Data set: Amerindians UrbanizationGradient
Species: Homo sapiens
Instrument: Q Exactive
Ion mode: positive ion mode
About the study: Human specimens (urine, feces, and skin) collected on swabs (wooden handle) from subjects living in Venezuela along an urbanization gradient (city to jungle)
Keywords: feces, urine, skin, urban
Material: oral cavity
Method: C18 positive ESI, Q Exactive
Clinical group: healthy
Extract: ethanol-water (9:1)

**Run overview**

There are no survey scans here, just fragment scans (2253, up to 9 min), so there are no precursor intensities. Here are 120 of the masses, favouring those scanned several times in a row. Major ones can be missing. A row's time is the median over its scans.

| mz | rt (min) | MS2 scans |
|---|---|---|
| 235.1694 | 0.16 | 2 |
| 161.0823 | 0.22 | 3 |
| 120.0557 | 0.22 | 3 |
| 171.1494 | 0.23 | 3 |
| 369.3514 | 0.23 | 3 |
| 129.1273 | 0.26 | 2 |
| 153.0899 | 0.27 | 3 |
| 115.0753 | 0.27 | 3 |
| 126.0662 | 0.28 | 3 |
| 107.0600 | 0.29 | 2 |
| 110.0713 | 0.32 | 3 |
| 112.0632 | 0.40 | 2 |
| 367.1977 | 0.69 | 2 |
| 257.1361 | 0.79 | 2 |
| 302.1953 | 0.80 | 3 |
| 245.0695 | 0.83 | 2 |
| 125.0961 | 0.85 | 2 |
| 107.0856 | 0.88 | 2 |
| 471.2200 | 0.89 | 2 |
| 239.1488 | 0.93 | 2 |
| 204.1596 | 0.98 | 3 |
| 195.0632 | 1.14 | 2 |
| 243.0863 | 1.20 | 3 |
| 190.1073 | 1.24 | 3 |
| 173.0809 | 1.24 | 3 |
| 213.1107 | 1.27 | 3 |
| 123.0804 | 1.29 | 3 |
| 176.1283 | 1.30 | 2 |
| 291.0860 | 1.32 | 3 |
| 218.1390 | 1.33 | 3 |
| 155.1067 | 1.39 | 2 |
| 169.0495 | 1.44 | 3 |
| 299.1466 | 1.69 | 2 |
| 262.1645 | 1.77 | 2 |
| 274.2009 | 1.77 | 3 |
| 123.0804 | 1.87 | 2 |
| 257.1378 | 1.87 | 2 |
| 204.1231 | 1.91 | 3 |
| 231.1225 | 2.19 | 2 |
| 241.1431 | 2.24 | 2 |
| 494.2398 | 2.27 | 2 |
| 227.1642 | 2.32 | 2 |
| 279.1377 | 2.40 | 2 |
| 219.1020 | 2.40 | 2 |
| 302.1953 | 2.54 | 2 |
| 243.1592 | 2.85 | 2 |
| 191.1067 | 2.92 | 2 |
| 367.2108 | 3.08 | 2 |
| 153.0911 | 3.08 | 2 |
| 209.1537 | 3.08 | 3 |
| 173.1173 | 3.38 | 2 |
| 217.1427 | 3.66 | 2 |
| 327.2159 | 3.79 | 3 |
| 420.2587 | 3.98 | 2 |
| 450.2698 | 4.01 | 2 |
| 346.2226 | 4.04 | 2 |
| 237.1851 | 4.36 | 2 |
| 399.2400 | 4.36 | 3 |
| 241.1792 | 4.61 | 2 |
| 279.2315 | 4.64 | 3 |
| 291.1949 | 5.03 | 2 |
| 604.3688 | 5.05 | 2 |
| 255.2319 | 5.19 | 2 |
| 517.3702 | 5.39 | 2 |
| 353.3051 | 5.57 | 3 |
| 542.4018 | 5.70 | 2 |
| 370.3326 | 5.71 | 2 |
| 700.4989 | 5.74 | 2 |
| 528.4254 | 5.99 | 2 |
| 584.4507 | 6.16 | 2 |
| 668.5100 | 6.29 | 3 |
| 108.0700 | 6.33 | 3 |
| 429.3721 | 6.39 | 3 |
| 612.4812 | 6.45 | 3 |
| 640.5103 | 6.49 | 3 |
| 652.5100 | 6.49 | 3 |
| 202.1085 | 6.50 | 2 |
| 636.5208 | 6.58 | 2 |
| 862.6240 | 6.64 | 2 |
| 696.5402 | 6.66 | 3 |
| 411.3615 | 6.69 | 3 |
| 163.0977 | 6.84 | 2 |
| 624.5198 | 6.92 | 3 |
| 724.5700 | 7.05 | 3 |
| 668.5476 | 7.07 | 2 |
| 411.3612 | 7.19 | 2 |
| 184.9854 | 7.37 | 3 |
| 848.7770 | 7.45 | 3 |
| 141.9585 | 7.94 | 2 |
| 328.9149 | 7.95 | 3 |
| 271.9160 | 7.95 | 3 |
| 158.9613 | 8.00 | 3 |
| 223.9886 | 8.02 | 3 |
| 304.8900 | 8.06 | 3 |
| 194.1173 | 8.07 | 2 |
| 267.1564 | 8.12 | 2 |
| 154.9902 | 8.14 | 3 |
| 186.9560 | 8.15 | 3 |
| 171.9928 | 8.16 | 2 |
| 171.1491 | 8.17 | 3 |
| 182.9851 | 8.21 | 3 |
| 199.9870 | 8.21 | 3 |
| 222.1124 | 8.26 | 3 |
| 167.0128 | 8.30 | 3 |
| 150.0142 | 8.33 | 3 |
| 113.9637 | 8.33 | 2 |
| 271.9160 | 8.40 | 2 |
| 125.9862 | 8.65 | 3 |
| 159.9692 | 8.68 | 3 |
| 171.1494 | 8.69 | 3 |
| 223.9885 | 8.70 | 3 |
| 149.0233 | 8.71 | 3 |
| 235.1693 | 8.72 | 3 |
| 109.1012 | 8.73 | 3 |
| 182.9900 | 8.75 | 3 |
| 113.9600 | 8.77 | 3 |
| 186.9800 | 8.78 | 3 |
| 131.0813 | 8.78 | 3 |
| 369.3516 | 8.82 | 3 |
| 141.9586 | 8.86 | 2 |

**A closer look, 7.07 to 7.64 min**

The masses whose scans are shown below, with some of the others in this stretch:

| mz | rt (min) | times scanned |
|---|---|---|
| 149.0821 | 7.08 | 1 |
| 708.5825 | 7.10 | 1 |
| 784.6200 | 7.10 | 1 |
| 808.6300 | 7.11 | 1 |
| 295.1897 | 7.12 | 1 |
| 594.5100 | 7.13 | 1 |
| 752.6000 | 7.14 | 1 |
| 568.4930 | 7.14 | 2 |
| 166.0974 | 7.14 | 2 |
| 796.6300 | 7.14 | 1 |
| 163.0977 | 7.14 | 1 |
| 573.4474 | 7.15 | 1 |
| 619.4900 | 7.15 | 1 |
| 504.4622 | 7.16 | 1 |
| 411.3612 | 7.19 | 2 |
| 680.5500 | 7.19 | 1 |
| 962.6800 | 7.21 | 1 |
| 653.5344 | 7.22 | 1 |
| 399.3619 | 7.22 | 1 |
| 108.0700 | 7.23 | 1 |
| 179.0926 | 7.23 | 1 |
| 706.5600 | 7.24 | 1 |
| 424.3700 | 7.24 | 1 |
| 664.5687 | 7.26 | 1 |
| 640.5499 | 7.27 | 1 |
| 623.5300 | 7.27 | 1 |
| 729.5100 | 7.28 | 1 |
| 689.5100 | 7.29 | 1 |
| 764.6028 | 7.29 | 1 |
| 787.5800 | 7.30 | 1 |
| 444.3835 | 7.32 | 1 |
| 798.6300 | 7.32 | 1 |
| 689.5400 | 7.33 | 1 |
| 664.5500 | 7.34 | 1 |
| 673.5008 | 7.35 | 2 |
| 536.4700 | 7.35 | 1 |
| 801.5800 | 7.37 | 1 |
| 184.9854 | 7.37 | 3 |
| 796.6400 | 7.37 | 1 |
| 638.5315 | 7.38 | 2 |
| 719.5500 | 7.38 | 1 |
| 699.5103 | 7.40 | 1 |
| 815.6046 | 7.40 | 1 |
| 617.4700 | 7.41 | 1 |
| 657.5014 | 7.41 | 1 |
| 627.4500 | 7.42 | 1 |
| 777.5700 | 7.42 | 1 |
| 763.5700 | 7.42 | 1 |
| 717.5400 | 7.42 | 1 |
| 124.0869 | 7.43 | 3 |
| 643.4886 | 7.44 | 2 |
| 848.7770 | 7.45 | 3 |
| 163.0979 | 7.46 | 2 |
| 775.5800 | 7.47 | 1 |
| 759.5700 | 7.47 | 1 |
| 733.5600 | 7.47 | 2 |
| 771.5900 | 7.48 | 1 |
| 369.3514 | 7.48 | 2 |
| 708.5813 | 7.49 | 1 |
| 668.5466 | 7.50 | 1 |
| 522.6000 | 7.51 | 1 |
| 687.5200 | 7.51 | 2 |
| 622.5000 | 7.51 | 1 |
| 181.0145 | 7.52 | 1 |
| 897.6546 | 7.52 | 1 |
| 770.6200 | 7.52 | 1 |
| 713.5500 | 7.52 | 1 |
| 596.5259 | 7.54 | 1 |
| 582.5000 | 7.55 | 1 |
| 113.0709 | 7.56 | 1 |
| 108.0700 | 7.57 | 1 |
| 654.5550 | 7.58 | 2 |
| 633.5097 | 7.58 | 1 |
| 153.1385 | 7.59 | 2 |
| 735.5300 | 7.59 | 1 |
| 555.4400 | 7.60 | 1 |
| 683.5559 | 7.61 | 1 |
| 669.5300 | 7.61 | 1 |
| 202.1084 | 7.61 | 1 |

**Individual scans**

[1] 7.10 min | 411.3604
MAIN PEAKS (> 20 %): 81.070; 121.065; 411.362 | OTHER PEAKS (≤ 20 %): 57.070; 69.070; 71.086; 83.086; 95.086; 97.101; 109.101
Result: The ion is C29H47O+. (p = 1.00).
Possible structures for C29H46O [M+H]+ (probability): 40% stigmast-1,4-dien-3-one, CCC(CCC(C)C1CCC2C3CCC4=CC(=O)C=CC4(C)C3CCC12C)C(C)C | 4% 5DFB5B8A-B23B-476A-A16D-E3081D5A7195, CCC(CCC(C)C1CCC2C3CCC4=CC=CC(=O)C4(C)C3CCC12C)C(C)C | 56% not listed
Peak assignments: 411.362: precursor | 121.065: C8H9O+ | 109.101: C8H13+ | 97.101: C7H13+ | 95.086: C7H11+ | 83.086: C6H11+ | 81.070: C6H9+ | 71.086: C5H11+ | 69.070: C5H9+ | 57.070: C4H9+

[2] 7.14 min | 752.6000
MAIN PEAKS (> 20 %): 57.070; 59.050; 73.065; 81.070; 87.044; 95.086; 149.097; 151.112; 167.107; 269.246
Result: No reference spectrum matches. Candidate ion formulas, none certain: C44H82NO8+ 0.21; C42H83NNaO8+ 0.10. Small ions: 151.112 C10H15O+, 149.097 C10H13O+, 95.086 C7H11+, 87.044 C4H7O2+, 81.070 C6H9+, 73.065 C4H9O+, 59.050 C3H7O+, 57.070 C4H9+.

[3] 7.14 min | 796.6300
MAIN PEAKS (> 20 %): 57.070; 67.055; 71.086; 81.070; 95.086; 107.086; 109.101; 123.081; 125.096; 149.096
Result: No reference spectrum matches. Formula: undetermined. Small ions: 149.096 C10H13O+, 109.101 C8H13+, 107.086 C8H11+, 95.086 C7H11+, 81.070 C6H9+, 71.086 C5H11+, 67.055 C5H7+, 57.070 C4H9+.

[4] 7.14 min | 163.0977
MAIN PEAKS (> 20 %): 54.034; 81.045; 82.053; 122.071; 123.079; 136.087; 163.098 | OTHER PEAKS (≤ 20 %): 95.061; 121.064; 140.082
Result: The ion is C8H11N4+. (p = 1.00).
Peak assignments: 163.098: precursor | 136.087: C7H10N3+ loss of HCN | 122.071: C6H8N3+ loss of C2H3N | 121.064: C6H7N3+• | 95.061: C5H7N2+ loss of C3H4N2 | 81.045: C4H5N2+ loss of C4H6N2 | 54.034: C3H4N+

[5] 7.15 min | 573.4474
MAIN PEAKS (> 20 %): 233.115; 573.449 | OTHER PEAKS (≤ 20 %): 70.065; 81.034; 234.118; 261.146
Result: Ion formula probably C34H62NaO5+. Another ion of the same compound would help confirm this. (p = 0.68).
Peak assignments: 573.449: precursor | 261.146: C14H22NaO3+ | 233.115: C12H18NaO3+

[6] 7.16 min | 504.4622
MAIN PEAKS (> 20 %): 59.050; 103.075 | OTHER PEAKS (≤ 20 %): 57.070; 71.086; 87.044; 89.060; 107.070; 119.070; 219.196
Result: Best formula C29H58O5 as [M+NH4]+; not identified further.
Peak assignments: 219.196: C12H27O3+ | 119.070: C5H11O3+ | 103.075: C5H11O2+ | 87.044: C4H7O2+ | 71.086: C5H11+ | 59.050: C3H7O+ | 57.070: C4H9+

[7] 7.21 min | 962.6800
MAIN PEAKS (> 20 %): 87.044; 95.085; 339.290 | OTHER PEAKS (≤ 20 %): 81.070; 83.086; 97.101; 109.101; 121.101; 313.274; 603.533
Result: The fragments point to digalactosyldiacylglycerol: DGDG 18:1_18:1, C51H92O15, [M+NH4]+.
Peak assignments: 603.533: C39H71O4+ | 339.290: C21H39O3+ | 313.274: C19H37O3+ | 109.101: C8H13+ | 97.101: C7H13+ | 95.085: C7H11+ | 87.044: C4H7O2+ | 83.086: C6H11+ | 81.070: C6H9+

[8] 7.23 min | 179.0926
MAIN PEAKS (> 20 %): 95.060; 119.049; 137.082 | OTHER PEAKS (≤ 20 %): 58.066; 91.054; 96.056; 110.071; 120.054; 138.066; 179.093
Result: The ion is C8H11N4O+. (p = 0.99).
Peak assignments: 179.093: precursor | 138.066: C6H8N3O+ loss of C2H3N | 137.082: C6H9N4+ loss of C2H2O | 110.071: C5H8N3+ loss of C3H3NO | 96.056: C4H6N3+ loss of C4H5NO | 95.060: C5H7N2+ loss of C3H4N2O | 58.066: C3H8N+

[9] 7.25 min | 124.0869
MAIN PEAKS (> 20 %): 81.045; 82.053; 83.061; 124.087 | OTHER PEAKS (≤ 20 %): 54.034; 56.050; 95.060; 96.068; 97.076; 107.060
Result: The ion is C6H10N3+. (p = 1.00).
Peak assignments: 124.087: precursor | 107.060: C6H7N2+ loss of NH3 | 97.076: C5H9N2+ loss of HCN | 95.060: C5H7N2+ loss of CH3N | 83.061: C4H7N2+ loss of C2H3N | 81.045: C4H5N2+ loss of C2H5N | 56.050: C3H6N+ loss of C3H4N2 | 54.034: C3H4N+ loss of C3H6N2

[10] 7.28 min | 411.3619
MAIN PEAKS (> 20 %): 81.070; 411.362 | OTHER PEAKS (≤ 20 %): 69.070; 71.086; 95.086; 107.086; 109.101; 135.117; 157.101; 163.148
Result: The ion is C29H47O+. (p = 1.00). Likely class: Steroids and steroid derivatives.
Peak assignments: 411.362: precursor | 163.148: C12H19+ | 157.101: C12H13+ | 135.117: C10H15+ | 109.101: C8H13+ | 107.086: C8H11+ | 95.086: C7H11+ | 81.070: C6H9+ | 71.086: C5H11+ | 69.070: C5H9+

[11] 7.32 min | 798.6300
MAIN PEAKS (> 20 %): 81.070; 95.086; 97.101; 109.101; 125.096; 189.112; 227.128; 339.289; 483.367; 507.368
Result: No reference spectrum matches. Formula: undetermined. Small ions: 109.101 C8H13+, 97.101 C7H13+, 95.086 C7H11+, 81.070 C6H9+.

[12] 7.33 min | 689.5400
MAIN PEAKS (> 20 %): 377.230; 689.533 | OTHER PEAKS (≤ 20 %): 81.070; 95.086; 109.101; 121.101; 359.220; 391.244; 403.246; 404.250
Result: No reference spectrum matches. Formula: undetermined. Small ions: 109.101 C8H13+, 95.086 C7H11+, 81.070 C6H9+.

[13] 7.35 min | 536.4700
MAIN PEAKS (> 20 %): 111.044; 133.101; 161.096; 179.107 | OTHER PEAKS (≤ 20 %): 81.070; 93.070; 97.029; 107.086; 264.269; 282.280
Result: Ion C33H62NO4+, likely [M+NH4]+ of C33H58O4; structure open. (p = 0.75).
Peak assignments: 282.280: C18H36NO+ | 264.269: C18H34N+ | 179.107: C11H15O2+ | 161.096: C11H13O+ | 111.044: C6H7O2+ | 107.086: C8H11+ | 97.029: C5H5O2+ | 93.070: C7H9+ | 81.070: C6H9+

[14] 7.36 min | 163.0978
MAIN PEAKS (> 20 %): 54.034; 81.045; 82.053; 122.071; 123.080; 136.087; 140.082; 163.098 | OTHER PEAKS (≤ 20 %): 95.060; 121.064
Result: The ion is C8H11N4+. (p = 1.00).
Peak assignments: 163.098: precursor | 136.087: C7H10N3+ loss of HCN | 122.071: C6H8N3+ loss of C2H3N | 121.064: C6H7N3+• | 95.060: C5H7N2+ loss of C3H4N2 | 81.045: C4H5N2+ loss of C4H6N2 | 54.034: C3H4N+

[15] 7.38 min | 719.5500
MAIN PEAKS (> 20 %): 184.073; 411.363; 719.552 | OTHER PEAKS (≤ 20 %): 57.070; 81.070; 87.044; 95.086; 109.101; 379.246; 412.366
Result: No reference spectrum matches. Formula: undetermined. Small ions: 109.101 C8H13+, 95.086 C7H11+, 87.044 C4H7O2+, 81.070 C6H9+, 57.070 C4H9+.

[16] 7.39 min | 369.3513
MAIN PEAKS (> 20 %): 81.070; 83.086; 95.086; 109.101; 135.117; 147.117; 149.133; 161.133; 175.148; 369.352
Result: The ion is C27H45+. (p = 1.00). Likely class: Steroids and steroid derivatives.
Peak assignments: 369.352: precursor | 175.148: C13H19+ | 161.133: C12H17+ | 149.133: C11H17+ | 147.117: C11H15+ | 135.117: C10H15+ | 109.101: C8H13+ | 95.086: C7H11+ | 83.086: C6H11+ | 81.070: C6H9+

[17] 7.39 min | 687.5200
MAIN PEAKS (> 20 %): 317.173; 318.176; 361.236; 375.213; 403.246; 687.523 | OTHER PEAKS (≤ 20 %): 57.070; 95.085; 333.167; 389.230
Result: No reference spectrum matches. Formula: undetermined. Small ions: 95.085 C7H11+, 57.070 C4H9+.

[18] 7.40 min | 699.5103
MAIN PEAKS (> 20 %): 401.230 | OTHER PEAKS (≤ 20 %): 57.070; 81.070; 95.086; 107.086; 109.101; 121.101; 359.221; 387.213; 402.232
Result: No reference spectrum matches. Formula: undetermined. Small ions: 109.101 C8H13+, 107.086 C8H11+, 95.086 C7H11+, 81.070 C6H9+, 57.070 C4H9+.

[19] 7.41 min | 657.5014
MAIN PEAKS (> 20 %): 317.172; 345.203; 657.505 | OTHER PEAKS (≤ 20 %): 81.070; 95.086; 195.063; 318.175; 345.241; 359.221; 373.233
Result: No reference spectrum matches. Formula: undetermined. Small ions: 95.086 C7H11+, 81.070 C6H9+.

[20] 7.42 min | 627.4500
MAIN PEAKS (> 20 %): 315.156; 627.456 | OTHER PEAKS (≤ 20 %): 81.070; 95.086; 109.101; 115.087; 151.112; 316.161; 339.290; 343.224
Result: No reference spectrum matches. Candidate ion formulas, none certain: C34H64N2O6P+ 0.17. Small ions: 115.087 C5H11N2O+, 109.101 C8H13+, 95.086 C7H11+, 81.070 C6H9+.

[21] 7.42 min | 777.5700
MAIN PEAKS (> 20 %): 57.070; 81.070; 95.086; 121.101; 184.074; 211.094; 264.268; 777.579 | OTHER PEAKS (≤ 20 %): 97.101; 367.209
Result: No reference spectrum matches. Formula: undetermined. Small ions: 97.101 C7H13+, 95.086 C7H11+, 81.070 C6H9+, 57.070 C4H9+.

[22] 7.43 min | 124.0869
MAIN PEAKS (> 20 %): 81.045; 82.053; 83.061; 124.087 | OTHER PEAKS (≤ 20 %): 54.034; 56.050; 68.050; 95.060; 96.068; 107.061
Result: The ion is C6H10N3+. (p = 1.00).
Peak assignments: 124.087: precursor | 107.061: C6H7N2+ loss of NH3 | 95.060: C5H7N2+ loss of CH3N | 83.061: C4H7N2+ loss of C2H3N | 81.045: C4H5N2+ loss of C2H5N | 68.050: C4H6N+ loss of C2H4N2 | 56.050: C3H6N+ loss of C3H4N2 | 54.034: C3H4N+ loss of C3H6N2

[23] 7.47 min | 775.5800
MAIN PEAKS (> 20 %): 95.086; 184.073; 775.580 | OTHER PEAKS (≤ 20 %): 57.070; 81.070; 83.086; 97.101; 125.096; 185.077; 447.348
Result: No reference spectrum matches. Formula: undetermined. Small ions: 97.101 C7H13+, 95.086 C7H11+, 83.086 C6H11+, 81.070 C6H9+, 57.070 C4H9+.

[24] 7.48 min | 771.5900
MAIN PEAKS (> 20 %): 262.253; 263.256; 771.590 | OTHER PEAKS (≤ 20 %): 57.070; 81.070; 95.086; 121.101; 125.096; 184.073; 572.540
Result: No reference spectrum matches. Formula: undetermined. Small ions: 95.086 C7H11+, 81.070 C6H9+, 57.070 C4H9+.

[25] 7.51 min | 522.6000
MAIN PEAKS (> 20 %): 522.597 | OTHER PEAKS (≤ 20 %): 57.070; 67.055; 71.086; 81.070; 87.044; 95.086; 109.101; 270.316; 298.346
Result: Ion formula probably C36H76N+. (p = 0.76). Likely class: Organonitrogen compounds.
Peak assignments: 522.597: precursor | 298.346: C20H44N+ | 270.316: C18H40N+ | 71.086: C5H11+ | 57.070: C4H9+

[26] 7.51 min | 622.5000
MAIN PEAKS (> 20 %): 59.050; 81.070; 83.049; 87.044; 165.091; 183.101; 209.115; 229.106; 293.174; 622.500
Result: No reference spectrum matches. Candidate ion formulas, none certain: C32H68N3O8+ 0.08. Small ions: 87.044 C4H7O2+, 83.049 C5H7O+, 81.070 C6H9+, 59.050 C3H7O+.

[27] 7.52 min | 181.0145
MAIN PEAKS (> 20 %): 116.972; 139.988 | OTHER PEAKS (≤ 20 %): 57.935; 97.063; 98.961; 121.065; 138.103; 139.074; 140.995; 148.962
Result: Likely inorganic or metal-containing ion. (p = 0.80)

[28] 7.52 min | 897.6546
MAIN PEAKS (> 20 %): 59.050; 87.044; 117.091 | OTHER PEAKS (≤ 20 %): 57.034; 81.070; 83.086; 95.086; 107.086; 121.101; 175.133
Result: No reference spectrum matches. Formula: undetermined. Small ions: 107.086 C8H11+, 95.086 C7H11+, 87.044 C4H7O2+, 81.070 C6H9+, 59.050 C3H7O+, 57.034 C3H5O+.

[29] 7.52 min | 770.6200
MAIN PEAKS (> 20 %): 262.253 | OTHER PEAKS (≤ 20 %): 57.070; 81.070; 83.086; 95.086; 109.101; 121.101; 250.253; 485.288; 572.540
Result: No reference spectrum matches. Formula: undetermined. Small ions: 109.101 C8H13+, 95.086 C7H11+, 83.086 C6H11+, 81.070 C6H9+, 57.070 C4H9+.

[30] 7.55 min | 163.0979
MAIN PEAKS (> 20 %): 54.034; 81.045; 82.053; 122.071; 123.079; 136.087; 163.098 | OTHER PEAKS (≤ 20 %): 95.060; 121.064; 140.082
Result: The ion is C8H11N4+. (p = 1.00).
Peak assignments: 163.098: precursor | 136.087: C7H10N3+ loss of HCN | 122.071: C6H8N3+ loss of C2H3N | 121.064: C6H7N3+• | 95.060: C5H7N2+ loss of C3H4N2 | 81.045: C4H5N2+ loss of C4H6N2 | 54.034: C3H4N+

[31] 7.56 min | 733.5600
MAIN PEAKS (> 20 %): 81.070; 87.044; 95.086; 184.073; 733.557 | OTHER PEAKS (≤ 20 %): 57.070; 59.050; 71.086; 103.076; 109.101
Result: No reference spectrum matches. Formula: undetermined. Small ions: 109.101 C8H13+, 103.076 C5H11O2+, 95.086 C7H11+, 87.044 C4H7O2+, 81.070 C6H9+, 71.086 C5H11+, 59.050 C3H7O+, 57.070 C4H9+.

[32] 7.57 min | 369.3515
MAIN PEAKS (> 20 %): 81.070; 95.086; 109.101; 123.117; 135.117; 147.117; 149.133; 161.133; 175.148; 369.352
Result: The ion is C27H45+. (p = 1.00). Likely class: Steroids and steroid derivatives.
Peak assignments: 369.352: precursor | 175.148: C13H19+ | 161.133: C12H17+ | 149.133: C11H17+ | 147.117: C11H15+ | 135.117: C10H15+ | 123.117: C9H15+ | 109.101: C8H13+ | 95.086: C7H11+ | 81.070: C6H9+

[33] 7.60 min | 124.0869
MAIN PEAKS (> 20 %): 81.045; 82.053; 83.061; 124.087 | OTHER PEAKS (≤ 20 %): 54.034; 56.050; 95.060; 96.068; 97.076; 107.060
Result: The ion is C6H10N3+. (p = 1.00).
Peak assignments: 124.087: precursor | 107.060: C6H7N2+ loss of NH3 | 97.076: C5H9N2+ loss of HCN | 95.060: C5H7N2+ loss of CH3N | 83.061: C4H7N2+ loss of C2H3N | 81.045: C4H5N2+ loss of C2H5N | 56.050: C3H6N+ loss of C3H4N2 | 54.034: C3H4N+ loss of C3H6N2

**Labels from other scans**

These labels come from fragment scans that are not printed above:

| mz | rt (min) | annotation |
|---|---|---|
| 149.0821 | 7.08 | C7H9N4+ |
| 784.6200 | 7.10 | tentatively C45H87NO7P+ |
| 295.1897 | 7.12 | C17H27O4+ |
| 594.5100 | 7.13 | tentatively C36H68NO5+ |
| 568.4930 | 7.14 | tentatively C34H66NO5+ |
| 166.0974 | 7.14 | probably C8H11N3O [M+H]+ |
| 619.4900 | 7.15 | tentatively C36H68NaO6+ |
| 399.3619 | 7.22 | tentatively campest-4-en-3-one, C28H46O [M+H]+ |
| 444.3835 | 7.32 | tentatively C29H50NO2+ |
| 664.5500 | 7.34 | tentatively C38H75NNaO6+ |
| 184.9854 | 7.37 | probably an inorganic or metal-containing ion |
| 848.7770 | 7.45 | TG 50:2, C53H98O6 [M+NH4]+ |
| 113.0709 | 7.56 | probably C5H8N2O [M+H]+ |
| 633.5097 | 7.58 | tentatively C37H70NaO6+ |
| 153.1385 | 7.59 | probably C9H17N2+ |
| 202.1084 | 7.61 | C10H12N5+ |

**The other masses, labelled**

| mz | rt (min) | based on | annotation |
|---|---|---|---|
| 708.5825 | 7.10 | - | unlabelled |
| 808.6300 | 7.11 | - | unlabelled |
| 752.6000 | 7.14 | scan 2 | unlabelled |
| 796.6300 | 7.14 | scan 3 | unlabelled |
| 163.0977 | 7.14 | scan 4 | C8H11N4+ |
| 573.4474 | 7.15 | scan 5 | tentatively C34H62NaO5+ |
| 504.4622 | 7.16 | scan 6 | probably C29H58O5 [M+NH4]+ |
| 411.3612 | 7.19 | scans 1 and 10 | C29H47O+ |
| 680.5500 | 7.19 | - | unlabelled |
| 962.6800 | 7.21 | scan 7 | DGDG 18:1_18:1, C51H92O15 [M+NH4]+ |
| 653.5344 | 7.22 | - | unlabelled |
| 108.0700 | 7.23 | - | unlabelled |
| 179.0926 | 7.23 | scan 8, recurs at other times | C8H11N4O+ (perhaps background, or a peak's tail) |
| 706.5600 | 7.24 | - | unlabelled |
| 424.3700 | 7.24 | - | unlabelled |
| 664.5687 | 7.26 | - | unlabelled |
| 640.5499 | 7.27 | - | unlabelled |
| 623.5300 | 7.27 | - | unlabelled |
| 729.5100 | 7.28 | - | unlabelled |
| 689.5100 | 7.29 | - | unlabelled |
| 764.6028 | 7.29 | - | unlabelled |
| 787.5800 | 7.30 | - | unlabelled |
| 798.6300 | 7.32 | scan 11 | unlabelled |
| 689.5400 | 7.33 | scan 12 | unlabelled |
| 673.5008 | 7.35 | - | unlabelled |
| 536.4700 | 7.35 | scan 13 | probably C33H58O4 [M+NH4]+ |
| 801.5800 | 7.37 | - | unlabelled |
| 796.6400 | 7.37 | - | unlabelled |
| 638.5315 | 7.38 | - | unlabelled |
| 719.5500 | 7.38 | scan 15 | unlabelled |
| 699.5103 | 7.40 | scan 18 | unlabelled |
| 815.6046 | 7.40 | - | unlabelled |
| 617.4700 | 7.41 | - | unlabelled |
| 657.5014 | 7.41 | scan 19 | unlabelled |
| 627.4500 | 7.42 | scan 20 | unlabelled |
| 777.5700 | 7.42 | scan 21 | unlabelled |
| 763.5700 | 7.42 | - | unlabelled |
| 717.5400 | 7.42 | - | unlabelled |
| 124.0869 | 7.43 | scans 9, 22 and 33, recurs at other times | C6H10N3+ (perhaps background, or a peak's tail) |
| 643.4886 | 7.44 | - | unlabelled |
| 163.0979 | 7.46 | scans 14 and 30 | C8H11N4+ |
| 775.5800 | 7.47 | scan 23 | unlabelled |
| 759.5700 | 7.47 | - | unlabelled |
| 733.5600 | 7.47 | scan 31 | unlabelled |
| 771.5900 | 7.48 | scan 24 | unlabelled |
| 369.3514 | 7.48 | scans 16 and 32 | C27H45+ |
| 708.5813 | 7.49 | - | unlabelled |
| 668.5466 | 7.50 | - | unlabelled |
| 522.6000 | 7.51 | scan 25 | tentatively C36H76N+ |
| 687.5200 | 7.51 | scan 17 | unlabelled |
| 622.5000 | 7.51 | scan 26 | unlabelled |
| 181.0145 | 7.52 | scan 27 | probably an inorganic or metal-containing ion |
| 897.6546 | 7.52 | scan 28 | unlabelled |
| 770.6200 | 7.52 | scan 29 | unlabelled |
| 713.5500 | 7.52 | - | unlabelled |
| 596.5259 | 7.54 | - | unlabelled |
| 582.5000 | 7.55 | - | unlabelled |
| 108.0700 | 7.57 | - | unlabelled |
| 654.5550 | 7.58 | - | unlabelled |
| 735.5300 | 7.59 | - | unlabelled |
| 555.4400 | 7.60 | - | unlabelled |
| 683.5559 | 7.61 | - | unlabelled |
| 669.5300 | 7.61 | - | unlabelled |